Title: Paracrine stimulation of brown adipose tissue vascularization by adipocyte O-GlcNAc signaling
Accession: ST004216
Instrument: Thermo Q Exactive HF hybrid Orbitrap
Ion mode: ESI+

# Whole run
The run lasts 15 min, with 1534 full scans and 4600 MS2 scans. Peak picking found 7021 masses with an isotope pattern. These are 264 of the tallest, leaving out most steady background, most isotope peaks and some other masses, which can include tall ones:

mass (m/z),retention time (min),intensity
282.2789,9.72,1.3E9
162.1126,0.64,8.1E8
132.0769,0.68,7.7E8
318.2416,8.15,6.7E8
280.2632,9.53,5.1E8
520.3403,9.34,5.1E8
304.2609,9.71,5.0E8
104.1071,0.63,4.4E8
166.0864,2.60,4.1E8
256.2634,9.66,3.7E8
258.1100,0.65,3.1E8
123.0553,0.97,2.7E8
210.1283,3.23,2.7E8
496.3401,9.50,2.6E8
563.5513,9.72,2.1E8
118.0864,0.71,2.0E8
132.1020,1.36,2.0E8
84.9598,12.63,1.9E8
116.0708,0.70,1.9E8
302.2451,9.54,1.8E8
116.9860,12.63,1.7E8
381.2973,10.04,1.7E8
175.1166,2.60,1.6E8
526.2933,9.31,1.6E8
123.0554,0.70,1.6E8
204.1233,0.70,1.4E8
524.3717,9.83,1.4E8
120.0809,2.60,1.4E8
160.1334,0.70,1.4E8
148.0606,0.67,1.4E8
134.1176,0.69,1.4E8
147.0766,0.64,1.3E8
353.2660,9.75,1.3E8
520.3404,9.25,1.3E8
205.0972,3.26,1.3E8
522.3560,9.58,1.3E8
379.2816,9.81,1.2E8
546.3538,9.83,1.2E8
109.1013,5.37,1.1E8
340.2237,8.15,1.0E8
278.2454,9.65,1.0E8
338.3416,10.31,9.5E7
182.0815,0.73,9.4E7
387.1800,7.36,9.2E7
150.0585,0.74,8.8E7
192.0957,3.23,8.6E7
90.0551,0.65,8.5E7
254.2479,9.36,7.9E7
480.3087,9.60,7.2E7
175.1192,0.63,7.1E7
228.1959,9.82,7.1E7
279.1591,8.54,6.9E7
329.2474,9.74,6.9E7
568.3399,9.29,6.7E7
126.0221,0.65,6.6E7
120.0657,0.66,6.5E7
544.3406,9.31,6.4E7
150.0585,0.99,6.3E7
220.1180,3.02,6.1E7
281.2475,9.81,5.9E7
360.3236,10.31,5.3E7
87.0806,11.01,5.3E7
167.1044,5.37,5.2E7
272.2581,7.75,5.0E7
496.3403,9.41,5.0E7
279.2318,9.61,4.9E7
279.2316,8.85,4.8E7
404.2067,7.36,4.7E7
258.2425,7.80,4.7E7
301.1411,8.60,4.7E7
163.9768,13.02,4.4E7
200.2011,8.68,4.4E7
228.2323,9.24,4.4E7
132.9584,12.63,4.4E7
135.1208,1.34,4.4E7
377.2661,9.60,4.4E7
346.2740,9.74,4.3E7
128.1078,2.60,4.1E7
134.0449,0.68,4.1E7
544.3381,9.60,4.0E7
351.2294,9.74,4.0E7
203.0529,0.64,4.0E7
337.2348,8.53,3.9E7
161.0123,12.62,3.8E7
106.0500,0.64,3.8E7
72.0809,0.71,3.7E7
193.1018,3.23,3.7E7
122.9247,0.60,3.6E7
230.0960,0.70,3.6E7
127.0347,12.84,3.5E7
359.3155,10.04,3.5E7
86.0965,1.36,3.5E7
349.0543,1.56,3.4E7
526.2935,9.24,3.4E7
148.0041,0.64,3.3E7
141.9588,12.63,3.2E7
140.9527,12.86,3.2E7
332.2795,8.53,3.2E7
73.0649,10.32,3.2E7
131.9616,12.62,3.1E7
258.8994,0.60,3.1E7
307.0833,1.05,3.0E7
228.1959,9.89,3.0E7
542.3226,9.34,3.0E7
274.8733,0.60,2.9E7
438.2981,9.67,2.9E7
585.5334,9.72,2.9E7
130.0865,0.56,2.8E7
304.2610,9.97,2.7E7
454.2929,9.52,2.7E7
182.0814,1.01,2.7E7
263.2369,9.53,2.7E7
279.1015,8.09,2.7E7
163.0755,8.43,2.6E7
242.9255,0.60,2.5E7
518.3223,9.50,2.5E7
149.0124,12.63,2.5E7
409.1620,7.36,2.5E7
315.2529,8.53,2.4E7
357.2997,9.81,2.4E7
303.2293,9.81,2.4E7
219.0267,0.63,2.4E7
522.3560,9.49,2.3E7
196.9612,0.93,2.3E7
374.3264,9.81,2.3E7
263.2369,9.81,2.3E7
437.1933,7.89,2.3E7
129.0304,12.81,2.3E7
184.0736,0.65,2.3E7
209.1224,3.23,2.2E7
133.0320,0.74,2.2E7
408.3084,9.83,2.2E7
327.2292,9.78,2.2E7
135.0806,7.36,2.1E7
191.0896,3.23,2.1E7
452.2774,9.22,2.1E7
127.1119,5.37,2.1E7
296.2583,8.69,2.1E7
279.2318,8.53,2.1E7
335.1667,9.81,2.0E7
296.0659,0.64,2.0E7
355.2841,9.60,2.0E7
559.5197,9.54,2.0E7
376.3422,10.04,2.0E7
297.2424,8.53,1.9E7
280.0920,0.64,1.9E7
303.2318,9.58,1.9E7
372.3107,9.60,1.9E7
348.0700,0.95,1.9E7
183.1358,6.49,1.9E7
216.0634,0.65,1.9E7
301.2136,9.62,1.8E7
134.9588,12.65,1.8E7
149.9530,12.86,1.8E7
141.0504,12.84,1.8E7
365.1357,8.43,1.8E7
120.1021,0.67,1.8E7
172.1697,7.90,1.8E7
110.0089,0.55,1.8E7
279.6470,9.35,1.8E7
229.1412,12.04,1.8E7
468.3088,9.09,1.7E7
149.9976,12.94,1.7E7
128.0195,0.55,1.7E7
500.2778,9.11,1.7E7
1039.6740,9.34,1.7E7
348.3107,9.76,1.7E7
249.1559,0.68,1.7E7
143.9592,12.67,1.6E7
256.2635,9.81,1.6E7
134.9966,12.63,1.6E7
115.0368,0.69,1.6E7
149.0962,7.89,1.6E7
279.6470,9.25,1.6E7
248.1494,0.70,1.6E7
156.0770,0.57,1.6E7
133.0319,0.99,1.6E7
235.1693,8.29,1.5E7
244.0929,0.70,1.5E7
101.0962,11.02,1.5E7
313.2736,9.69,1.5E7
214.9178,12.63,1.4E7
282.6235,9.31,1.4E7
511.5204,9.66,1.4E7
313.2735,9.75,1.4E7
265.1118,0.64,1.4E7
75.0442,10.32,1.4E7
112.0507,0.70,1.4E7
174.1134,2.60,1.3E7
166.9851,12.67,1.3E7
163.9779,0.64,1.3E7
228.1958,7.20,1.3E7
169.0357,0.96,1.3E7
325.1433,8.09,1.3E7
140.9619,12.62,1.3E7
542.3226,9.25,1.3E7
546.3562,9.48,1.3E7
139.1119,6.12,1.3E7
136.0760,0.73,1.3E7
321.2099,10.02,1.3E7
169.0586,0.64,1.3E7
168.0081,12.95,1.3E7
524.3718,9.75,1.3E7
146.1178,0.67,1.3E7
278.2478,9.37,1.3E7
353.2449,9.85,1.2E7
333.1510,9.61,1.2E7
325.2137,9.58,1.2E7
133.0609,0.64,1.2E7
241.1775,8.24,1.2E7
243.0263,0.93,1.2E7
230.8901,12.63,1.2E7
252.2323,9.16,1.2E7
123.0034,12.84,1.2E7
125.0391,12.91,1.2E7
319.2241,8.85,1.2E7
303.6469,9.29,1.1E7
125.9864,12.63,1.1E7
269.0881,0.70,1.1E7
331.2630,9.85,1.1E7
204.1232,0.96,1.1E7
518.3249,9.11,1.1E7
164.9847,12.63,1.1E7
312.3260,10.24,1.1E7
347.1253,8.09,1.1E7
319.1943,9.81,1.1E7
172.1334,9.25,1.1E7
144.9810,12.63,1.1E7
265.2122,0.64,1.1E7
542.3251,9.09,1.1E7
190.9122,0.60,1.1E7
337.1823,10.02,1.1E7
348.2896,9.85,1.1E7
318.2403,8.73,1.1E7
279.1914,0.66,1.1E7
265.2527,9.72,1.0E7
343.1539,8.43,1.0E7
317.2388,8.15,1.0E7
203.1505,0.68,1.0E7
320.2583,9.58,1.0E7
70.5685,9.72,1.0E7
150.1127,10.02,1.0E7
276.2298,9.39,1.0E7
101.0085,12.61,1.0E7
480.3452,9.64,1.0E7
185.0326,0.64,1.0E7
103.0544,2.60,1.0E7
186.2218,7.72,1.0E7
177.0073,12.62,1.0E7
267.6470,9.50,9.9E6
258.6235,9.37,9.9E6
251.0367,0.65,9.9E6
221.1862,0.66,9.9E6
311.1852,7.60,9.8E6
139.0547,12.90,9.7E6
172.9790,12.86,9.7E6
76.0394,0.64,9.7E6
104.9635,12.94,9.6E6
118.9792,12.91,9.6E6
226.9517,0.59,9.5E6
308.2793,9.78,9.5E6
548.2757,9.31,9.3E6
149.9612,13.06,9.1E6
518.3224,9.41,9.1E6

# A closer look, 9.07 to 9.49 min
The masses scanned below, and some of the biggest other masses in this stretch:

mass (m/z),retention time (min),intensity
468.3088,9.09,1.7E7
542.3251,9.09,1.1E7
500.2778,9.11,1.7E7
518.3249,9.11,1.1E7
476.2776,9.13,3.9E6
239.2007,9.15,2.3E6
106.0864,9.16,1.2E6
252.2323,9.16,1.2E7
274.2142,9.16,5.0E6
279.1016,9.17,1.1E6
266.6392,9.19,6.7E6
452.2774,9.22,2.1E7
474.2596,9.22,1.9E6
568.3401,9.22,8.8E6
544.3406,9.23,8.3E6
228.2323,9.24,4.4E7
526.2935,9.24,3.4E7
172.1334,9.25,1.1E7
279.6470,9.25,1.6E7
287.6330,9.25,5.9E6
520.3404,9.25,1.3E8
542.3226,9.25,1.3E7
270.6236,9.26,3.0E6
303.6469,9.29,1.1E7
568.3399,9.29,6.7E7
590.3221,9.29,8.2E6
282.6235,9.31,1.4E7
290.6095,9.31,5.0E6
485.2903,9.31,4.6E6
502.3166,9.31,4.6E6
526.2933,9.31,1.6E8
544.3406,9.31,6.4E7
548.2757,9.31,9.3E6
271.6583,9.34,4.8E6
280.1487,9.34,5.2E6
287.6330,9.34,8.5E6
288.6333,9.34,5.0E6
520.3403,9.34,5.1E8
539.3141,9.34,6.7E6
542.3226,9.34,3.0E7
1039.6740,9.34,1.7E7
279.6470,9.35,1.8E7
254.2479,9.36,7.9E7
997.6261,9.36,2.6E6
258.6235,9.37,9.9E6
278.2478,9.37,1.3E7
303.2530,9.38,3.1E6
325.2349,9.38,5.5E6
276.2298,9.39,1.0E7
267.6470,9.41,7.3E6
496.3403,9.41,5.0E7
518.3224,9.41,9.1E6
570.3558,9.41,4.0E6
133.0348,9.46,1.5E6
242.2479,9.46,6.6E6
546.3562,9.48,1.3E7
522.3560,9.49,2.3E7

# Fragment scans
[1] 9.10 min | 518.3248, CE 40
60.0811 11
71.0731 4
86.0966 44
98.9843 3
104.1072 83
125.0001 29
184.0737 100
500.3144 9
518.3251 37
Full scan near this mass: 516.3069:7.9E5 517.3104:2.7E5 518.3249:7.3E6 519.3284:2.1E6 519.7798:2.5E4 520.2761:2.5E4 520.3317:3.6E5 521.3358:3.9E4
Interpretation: Lipid: LPC 18:3 (C26H48NO7P, [M+H]+).
Peak formulas, by exact mass: 518.3251 precursor; 500.3144 C26H47NO6P+; 184.0737 C5H15NO4P+; 125.0001 C2H6O4P+; 104.1072 C5H14NO+; 86.0966 C5H12N+; 60.0811 C3H10N+

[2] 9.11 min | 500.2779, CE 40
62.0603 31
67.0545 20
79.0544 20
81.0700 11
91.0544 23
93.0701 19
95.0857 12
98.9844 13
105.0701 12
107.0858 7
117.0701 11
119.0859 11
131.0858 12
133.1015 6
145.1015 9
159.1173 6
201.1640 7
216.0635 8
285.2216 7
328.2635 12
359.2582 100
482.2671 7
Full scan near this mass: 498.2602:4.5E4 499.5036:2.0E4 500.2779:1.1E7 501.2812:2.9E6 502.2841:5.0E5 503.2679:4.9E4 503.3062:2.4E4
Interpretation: lysophosphatidylethanolamine; LPE 20:5; C25H42NO7P; [M+H]+. Double-bond position and branching are not determined.
Peak formulas, by exact mass: 482.2671 C25H41NO6P+; 359.2582 C23H35O3+; 328.2635 C22H34NO+; 285.2216 C20H29O+; 216.0635 C5H15NO6P+; 201.1640 C15H21+; 159.1173 C12H15+; 145.1015 C11H13+; 133.1015 C10H13+; 131.0858 C10H11+; 119.0859 C9H11+; 117.0701 C9H9+; 107.0858 C8H11+; 105.0701 C8H9+; 98.9844 H4O4P+; 95.0857 C7H11+; 93.0701 C7H9+; 91.0544 C7H7+; 81.0700 C6H9+; 79.0544 C6H7+; 67.0545 C5H7+; 62.0603 C2H8NO+

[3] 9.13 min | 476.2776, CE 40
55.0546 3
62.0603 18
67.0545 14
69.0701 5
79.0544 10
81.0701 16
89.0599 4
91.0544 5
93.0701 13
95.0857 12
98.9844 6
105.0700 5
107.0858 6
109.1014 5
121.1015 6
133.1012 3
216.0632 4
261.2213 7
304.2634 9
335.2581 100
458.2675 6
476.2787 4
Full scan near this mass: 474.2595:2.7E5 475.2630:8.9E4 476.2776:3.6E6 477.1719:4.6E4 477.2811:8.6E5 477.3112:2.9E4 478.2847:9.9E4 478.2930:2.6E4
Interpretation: [M+H]+ of LPE 18:3, C23H42NO7P (rule-based lipid annotation).
Peak formulas, by exact mass: 476.2787 precursor; 458.2675 C23H41NO6P+; 335.2581 C21H35O3+; 304.2634 C20H34NO+; 261.2213 C18H29O+; 121.1015 C9H13+; 109.1014 C8H13+; 107.0858 C8H11+; 105.0700 C8H9+; 98.9844 H4O4P+; 95.0857 C7H11+; 93.0701 C7H9+; 91.0544 C7H7+; 81.0701 C6H9+; 79.0544 C6H7+; 69.0701 C5H9+; 67.0545 C5H7+; 62.0603 C2H8NO+

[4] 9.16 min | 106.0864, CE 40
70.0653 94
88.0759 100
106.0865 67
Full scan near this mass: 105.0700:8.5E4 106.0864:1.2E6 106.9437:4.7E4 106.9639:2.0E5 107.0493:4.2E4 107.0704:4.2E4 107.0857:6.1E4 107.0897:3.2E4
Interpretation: Best structure, with high confidence: Diethanolamine, OCCNCCO (C4H11NO2, [M+H]+). Confidence 0.92. Likely class: Organonitrogen compounds.
Structure candidates for C4H11NO2 [M+H]+, most likely first: Diethanolamine, OCCNCCO (92%); other (8%)
Peak formulas, by exact mass: 106.0865 precursor; 88.0759 C4H10NO+; 70.0653 C4H8N+

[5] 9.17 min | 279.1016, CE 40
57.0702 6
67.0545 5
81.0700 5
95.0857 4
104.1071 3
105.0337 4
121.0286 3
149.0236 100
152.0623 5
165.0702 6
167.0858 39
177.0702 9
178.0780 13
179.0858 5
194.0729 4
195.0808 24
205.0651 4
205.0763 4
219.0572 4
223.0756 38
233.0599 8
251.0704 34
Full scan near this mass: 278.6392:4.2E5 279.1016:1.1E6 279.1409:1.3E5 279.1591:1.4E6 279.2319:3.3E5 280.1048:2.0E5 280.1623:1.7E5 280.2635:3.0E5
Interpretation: Best ion formula, uncertain: C18H15O3+. Confidence 0.73. The spectrum may be mixed.
Peak formulas, by exact mass: 251.0704 C16H11O3+; 233.0599 C16H9O2+; 223.0756 C15H11O2+; 195.0808 C14H11O+; 179.0858 C14H11+; 178.0780 C14H10+•; 177.0702 C14H9+; 167.0858 C13H11+; 165.0702 C13H9+; 149.0236 C8H5O3+; 81.0700 C6H9+; 67.0545 C5H7+

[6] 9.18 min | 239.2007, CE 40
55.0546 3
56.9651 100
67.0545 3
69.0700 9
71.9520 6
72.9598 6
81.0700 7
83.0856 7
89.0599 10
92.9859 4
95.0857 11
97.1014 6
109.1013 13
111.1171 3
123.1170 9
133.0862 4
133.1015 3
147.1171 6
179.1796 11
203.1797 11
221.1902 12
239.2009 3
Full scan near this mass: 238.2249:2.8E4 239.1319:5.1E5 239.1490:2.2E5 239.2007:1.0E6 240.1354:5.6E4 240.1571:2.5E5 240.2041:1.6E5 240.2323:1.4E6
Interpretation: Composition C15H27O2+; not identified further. Much of the strong signal is not assigned to this ion.

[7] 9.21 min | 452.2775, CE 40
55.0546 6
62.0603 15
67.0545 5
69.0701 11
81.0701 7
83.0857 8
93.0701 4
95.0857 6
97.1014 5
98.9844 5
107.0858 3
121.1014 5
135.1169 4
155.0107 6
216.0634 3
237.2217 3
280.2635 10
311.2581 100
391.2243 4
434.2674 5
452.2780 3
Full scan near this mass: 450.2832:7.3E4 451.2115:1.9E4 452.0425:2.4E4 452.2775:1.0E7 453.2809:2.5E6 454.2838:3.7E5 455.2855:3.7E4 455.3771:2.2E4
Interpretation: Fragments are those of a lysophosphatidylethanolamine. Mass fits LPE 16:1, C21H42NO7P, as [M+H]+.
Peak formulas, by exact mass: 452.2780 precursor; 434.2674 C21H41NO6P+; 391.2243 C19H36O6P+; 311.2581 C19H35O3+; 280.2635 C18H34NO+; 155.0107 C3H8O5P+; 135.1169 C10H15+; 121.1014 C9H13+; 98.9844 H4O4P+; 97.1014 C7H13+; 95.0857 C7H11+; 83.0857 C6H11+; 81.0701 C6H9+; 69.0701 C5H9+; 67.0545 C5H7+; 62.0603 C2H8NO+; 55.0546 C4H7+

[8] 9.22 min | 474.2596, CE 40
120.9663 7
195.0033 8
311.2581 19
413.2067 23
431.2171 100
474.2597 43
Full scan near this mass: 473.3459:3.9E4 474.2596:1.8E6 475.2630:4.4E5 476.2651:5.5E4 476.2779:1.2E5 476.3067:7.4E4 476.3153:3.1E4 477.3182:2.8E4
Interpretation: Appears at about the same time as scan 7, and together they fit one molecule, C21H42NO7P, as [M+H]+ there and [M+Na]+ here. A weak lead: LPE 16:1, C21H42NO7P, [M+Na]+. Confidence 0.52.
Peak formulas, by exact mass: 474.2597 precursor; 431.2171 C19H37NaO7P+; 413.2067 C19H35NaO6P+; 311.2581 C19H35O3+; 195.0033 C3H9NaO6P+

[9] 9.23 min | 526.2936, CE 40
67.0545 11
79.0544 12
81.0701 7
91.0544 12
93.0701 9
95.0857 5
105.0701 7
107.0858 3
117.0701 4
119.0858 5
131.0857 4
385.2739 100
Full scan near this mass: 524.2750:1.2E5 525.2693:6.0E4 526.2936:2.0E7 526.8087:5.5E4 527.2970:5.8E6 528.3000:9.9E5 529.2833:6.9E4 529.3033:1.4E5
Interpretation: Fragments are those of a lysophosphatidylethanolamine. Mass fits LPE 22:6, C27H44NO7P, as [M+H]+.
Peak formulas, by exact mass: 385.2739 C25H37O3+; 119.0858 C9H11+; 105.0701 C8H9+; 95.0857 C7H11+; 93.0701 C7H9+; 91.0544 C7H7+; 81.0701 C6H9+; 79.0544 C6H7+; 67.0545 C5H7+

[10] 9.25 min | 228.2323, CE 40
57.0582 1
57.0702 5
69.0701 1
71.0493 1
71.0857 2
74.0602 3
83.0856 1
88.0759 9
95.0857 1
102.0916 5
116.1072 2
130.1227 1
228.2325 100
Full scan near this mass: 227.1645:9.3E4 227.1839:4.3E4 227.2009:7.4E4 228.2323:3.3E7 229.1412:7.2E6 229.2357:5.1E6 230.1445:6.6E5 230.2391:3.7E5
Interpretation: Tetradecanamide, CCCCCCCCCCCCCC(N)=O or a close isomer (C14H29NO, [M+H]+). Confidence 0.93. Likely class: Fatty Acyls.
Peak formulas, by exact mass: 228.2325 precursor; 130.1227 C7H16NO+; 116.1072 C6H14NO+; 102.0916 C5H12NO+; 95.0857 C7H11+; 88.0759 C4H10NO+; 83.0856 C6H11+; 74.0602 C3H8NO+; 71.0857 C5H11+; 71.0493 C4H7O+; 69.0701 C5H9+; 57.0702 C4H9+

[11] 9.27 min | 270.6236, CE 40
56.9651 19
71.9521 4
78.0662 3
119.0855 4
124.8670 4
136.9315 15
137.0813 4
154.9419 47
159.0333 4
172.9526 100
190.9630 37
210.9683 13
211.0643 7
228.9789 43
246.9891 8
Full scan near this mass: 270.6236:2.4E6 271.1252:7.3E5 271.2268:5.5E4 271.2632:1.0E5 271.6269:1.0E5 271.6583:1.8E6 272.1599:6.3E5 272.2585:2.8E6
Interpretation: Likely inorganic or metal-containing ion. Confidence 0.80.

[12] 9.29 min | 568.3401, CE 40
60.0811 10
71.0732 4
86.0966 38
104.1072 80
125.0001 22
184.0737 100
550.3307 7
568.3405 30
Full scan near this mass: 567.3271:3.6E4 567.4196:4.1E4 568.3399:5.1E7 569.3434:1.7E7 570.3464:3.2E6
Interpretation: Fragments are those of a lysophosphatidylcholine. Mass fits LPC 22:6, C30H50NO7P, as [M+H]+. The chain is known only by its carbons and double bonds.
Peak formulas, by exact mass: 568.3405 precursor; 550.3307 C30H49NO6P+; 184.0737 C5H15NO4P+; 125.0001 C2H6O4P+; 104.1072 C5H14NO+; 86.0966 C5H12N+; 60.0811 C3H10N+

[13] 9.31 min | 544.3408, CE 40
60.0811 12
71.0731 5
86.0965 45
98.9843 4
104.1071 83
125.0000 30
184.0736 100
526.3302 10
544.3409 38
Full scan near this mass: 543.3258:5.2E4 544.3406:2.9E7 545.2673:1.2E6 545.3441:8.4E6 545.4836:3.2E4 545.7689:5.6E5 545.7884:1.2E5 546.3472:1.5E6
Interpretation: Lipid: LPC 20:4 (C28H50NO7P, [M+H]+).
Peak formulas, by exact mass: 544.3409 precursor; 526.3302 C28H49NO6P+; 184.0736 C5H15NO4P+; 125.0000 C2H6O4P+; 104.1071 C5H14NO+; 86.0965 C5H12N+; 60.0811 C3H10N+

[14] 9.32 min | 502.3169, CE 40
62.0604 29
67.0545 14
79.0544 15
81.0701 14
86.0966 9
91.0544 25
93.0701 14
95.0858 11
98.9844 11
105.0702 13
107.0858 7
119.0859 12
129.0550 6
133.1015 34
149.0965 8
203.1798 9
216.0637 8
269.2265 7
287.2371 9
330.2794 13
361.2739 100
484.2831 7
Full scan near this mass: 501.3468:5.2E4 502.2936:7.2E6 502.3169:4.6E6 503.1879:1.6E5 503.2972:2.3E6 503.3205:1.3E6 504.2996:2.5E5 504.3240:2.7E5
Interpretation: Composition C29H44NO6+; not identified further. This ion alone may not settle the call. Confidence 0.96.
Peak formulas, by exact mass: 361.2739 C23H37O3+; 330.2794 C22H36NO+; 287.2371 C20H31O+; 269.2265 C20H29+; 203.1798 C15H23+; 149.0965 C10H13O+; 133.1015 C10H13+; 129.0550 C6H9O3+; 119.0859 C9H11+; 107.0858 C8H11+; 105.0702 C8H9+; 95.0858 C7H11+; 93.0701 C7H9+; 91.0544 C7H7+; 81.0701 C6H9+; 79.0544 C6H7+; 67.0545 C5H7+

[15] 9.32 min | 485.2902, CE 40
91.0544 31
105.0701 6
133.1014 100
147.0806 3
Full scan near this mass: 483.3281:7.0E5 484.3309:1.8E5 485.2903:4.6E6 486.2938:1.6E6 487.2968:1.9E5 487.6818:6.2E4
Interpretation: Level 3: C29H40O6 | [M+H]+ | CCCc1ccc(C2OC(C(O)CO)C3OC(c4ccc(CCC)cc4)OC(CCC)C3O2)cc1 or isomer. Class: Benzene and substituted derivatives.
Peak formulas, by exact mass: 147.0806 C10H11O+; 133.1014 C10H13+; 105.0701 C8H9+; 91.0544 C7H7+

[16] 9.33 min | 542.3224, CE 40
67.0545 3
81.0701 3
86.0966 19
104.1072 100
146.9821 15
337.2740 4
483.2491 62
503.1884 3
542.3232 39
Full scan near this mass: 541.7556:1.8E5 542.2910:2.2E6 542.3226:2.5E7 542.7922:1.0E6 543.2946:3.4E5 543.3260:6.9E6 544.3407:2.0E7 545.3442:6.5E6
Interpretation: C26H50NNaO7P+; most likely C26H50NO7P as [M+Na]+. No structure assigned. Confidence 0.96. Likely class: Glycerophospholipids.
Peak formulas, by exact mass: 542.3232 precursor; 483.2491 C23H41NaO7P+; 146.9821 C2H5NaO4P+; 104.1072 C5H14NO+; 86.0966 C5H12N+

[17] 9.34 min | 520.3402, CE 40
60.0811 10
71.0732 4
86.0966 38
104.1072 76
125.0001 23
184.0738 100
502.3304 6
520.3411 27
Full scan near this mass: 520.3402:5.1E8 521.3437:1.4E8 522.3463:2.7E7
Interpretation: Comes out with scan 16, and the two masses fit one molecule, C26H50NO7P, as [M+Na]+ there and [M+H]+ here. Fragments are those of a lysophosphatidylcholine. Mass fits LPC 18:2, C26H50NO7P, as [M+H]+. Double-bond position and branching are not determined.
Peak formulas, by exact mass: 520.3411 precursor; 502.3304 C26H49NO6P+; 184.0738 C5H15NO4P+; 125.0001 C2H6O4P+; 104.1072 C5H14NO+; 86.0966 C5H12N+; 60.0811 C3H10N+

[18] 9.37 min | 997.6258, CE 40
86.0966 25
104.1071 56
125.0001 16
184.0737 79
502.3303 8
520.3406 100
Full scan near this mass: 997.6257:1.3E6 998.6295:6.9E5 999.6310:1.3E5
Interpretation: No confident match or formula.

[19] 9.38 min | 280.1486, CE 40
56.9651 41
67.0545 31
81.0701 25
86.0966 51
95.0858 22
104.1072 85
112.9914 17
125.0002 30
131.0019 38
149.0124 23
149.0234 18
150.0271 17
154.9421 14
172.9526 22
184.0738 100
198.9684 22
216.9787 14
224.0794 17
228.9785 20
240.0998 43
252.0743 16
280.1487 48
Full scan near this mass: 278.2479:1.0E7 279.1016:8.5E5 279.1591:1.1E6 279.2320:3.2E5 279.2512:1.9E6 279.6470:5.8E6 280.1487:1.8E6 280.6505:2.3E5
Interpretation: No confident match or formula. The spectrum may be mixed.

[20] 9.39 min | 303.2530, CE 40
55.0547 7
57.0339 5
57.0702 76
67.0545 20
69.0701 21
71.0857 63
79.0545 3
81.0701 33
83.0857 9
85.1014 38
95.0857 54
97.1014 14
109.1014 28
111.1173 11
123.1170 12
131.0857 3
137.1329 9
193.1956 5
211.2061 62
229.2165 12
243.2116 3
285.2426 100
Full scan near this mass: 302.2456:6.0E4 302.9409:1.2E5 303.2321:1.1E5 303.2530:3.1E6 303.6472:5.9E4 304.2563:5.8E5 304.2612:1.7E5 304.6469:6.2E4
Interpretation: MG 14:0, C17H34O4, [M+H]+ (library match). Branching and the place of the chain on the backbone are not determined. Belongs to monoacylglycerol.
Peak formulas, by exact mass: 285.2426 C17H33O3+; 229.2165 C14H29O2+; 211.2061 C14H27O+; 193.1956 C14H25+; 137.1329 C10H17+; 123.1170 C9H15+; 111.1173 C8H15+; 109.1014 C8H13+; 97.1014 C7H13+; 95.0857 C7H11+; 85.1014 C6H13+; 83.0857 C6H11+; 81.0701 C6H9+; 79.0545 C6H7+; 71.0857 C5H11+; 69.0701 C5H9+; 67.0545 C5H7+; 57.0702 C4H9+; 57.0339 C3H5O+; 55.0547 C4H7+

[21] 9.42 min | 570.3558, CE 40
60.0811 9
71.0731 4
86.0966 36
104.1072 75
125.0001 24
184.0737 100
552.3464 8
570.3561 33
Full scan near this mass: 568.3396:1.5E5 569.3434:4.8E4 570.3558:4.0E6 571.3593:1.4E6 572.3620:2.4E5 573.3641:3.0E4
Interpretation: Fragments are those of a lysophosphatidylcholine. Mass fits LPC 22:5, C30H52NO7P, as [M+H]+. The chain is known only by its carbons and double bonds.
Peak formulas, by exact mass: 570.3561 precursor; 552.3464 C30H51NO6P+; 184.0737 C5H15NO4P+; 125.0001 C2H6O4P+; 104.1072 C5H14NO+; 86.0966 C5H12N+; 60.0811 C3H10N+

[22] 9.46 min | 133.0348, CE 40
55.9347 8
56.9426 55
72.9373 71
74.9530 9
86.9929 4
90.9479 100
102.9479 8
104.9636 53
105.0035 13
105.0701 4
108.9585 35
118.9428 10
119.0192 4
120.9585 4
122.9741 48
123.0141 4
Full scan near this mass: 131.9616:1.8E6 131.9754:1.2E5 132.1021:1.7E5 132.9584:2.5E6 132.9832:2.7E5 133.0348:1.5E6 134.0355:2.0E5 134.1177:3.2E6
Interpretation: Likely inorganic or metal-containing ion. Confidence 0.80. The spectrum may be mixed.

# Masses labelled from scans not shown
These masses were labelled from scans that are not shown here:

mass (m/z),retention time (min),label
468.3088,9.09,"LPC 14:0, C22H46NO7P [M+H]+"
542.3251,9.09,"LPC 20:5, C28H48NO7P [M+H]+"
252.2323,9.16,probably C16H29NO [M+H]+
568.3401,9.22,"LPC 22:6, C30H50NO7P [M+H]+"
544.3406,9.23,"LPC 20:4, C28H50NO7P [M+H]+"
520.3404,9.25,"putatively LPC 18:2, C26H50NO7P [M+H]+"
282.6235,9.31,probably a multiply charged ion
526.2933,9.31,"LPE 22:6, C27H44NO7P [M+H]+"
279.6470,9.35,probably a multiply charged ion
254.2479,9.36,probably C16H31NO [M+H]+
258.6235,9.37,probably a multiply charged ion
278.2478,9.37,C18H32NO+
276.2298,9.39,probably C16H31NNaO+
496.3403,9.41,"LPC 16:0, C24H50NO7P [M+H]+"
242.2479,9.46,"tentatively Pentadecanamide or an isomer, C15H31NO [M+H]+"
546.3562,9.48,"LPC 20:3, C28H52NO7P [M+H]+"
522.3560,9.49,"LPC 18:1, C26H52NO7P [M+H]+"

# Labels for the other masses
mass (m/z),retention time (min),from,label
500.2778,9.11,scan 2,"LPE 20:5, C25H42NO7P [M+H]+"
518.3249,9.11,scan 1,"LPC 18:3, C26H48NO7P [M+H]+"
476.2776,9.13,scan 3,"LPE 18:3, C23H42NO7P [M+H]+"
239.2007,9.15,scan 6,probably C15H27O2+ (the spectrum may be mixed)
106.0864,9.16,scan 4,"Diethanolamine, C4H11NO2 [M+H]+, usually a lab contaminant"
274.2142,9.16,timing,probably [M+Na]+ of the molecule that gives 252.2323 (C16H29NO)
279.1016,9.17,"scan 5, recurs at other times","tentatively C18H15O3+ (the spectrum may be mixed) (perhaps background, or a peak's tail)"
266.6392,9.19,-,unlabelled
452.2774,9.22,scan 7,"LPE 16:1, C21H42NO7P [M+H]+"
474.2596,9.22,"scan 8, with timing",probably [M+Na]+ of the molecule that gives 452.2774 (LPE 16:1)
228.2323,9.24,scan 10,"Tetradecanamide or an isomer, C14H29NO [M+H]+, usually a lab contaminant"
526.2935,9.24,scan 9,"LPE 22:6, C27H44NO7P [M+H]+"
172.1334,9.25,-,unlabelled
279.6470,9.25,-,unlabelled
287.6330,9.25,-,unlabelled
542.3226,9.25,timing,probably [M+Na]+ of the molecule that gives 520.3404 (putatively LPC 18:2)
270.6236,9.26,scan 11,probably an inorganic or metal-containing ion
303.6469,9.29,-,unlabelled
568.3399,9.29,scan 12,"LPC 22:6, C30H50NO7P [M+H]+"
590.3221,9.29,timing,probably [M+Na]+ of the molecule that gives 568.3399 (LPC 22:6)
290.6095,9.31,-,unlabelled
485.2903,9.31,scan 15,"tentatively CCCc1ccc(C2OC(C(O)CO)C3OC(c4ccc(CCC)cc4)OC(CCC)C3O2)cc1 or an isomer, C29H40O6 [M+H]+"
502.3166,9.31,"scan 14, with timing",probably [M+NH4]+ of the molecule that gives 485.2903 (C29H40O6)
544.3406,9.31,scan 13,"LPC 20:4, C28H50NO7P [M+H]+"
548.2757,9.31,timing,probably [M+Na]+ of the molecule that gives 526.2933 (LPE 22:6)
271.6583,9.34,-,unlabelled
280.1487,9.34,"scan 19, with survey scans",probably an isotope peak of 279.6470
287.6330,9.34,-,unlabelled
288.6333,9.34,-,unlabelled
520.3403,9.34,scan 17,"LPC 18:2, C26H50NO7P [M+H]+"
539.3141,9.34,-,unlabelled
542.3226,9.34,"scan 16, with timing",probably [M+Na]+ of the molecule that gives 520.3403 (LPC 18:2)
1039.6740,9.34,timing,probably [2M+H]+ of the molecule that gives 520.3403 (LPC 18:2)
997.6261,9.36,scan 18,unlabelled
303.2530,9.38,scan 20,"putatively MG 14:0, C17H34O4 [M+H]+"
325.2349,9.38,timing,probably [M+Na]+ of the molecule that gives 303.2530 (putatively MG 14:0)
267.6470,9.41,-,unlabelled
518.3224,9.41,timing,probably [M+Na]+ of the molecule that gives 496.3403 (LPC 16:0)
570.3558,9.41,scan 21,"LPC 22:5, C30H52NO7P [M+H]+"
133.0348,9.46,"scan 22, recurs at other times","probably an inorganic or metal-containing ion (perhaps background, or a peak's tail)"

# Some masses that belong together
- At 9.16 min, 2 masses probably come from one molecule, C16H29NO: 252.2323 [M+H]+ and 274.2142 [M+Na]+.
- At 9.22 min, 2 masses probably come from one molecule, LPE 16:1 (C21H42NO7P): 452.2774 [M+H]+ and 474.2596 [M+Na]+.
- At 9.25 min, 2 masses probably come from one molecule, putatively LPC 18:2 (C26H50NO7P): 520.3404 [M+H]+ and 542.3226 [M+Na]+.
- At 9.29 min, 2 masses probably come from one molecule, LPC 22:6 (C30H50NO7P): 568.3399 [M+H]+ and 590.3221 [M+Na]+.
- At 9.31 min, 2 masses probably come from one molecule, LPE 22:6 (C27H44NO7P): 526.2933 [M+H]+ and 548.2757 [M+Na]+.
- At 9.31 min, 2 masses probably come from one molecule, tentatively CCCc1ccc(C2OC(C(O)CO)C3OC(c4ccc(CCC)cc4)OC(CCC)C3O2)cc1 or an isomer (C29H40O6): 485.2903 [M+H]+ and 502.3166 [M+NH4]+.
- At 9.34 min, 3 masses probably come from one molecule, LPC 18:2 (C26H50NO7P): 520.3403 [M+H]+, 542.3226 [M+Na]+ and 1039.6740 [2M+H]+.
- At 9.38 min, 2 masses probably come from one molecule, putatively MG 14:0 (C17H34O4): 303.2530 [M+H]+ and 325.2349 [M+Na]+.
- At 9.41 min, 2 masses probably come from one molecule, LPC 16:0 (C24H50NO7P): 496.3403 [M+H]+ and 518.3224 [M+Na]+.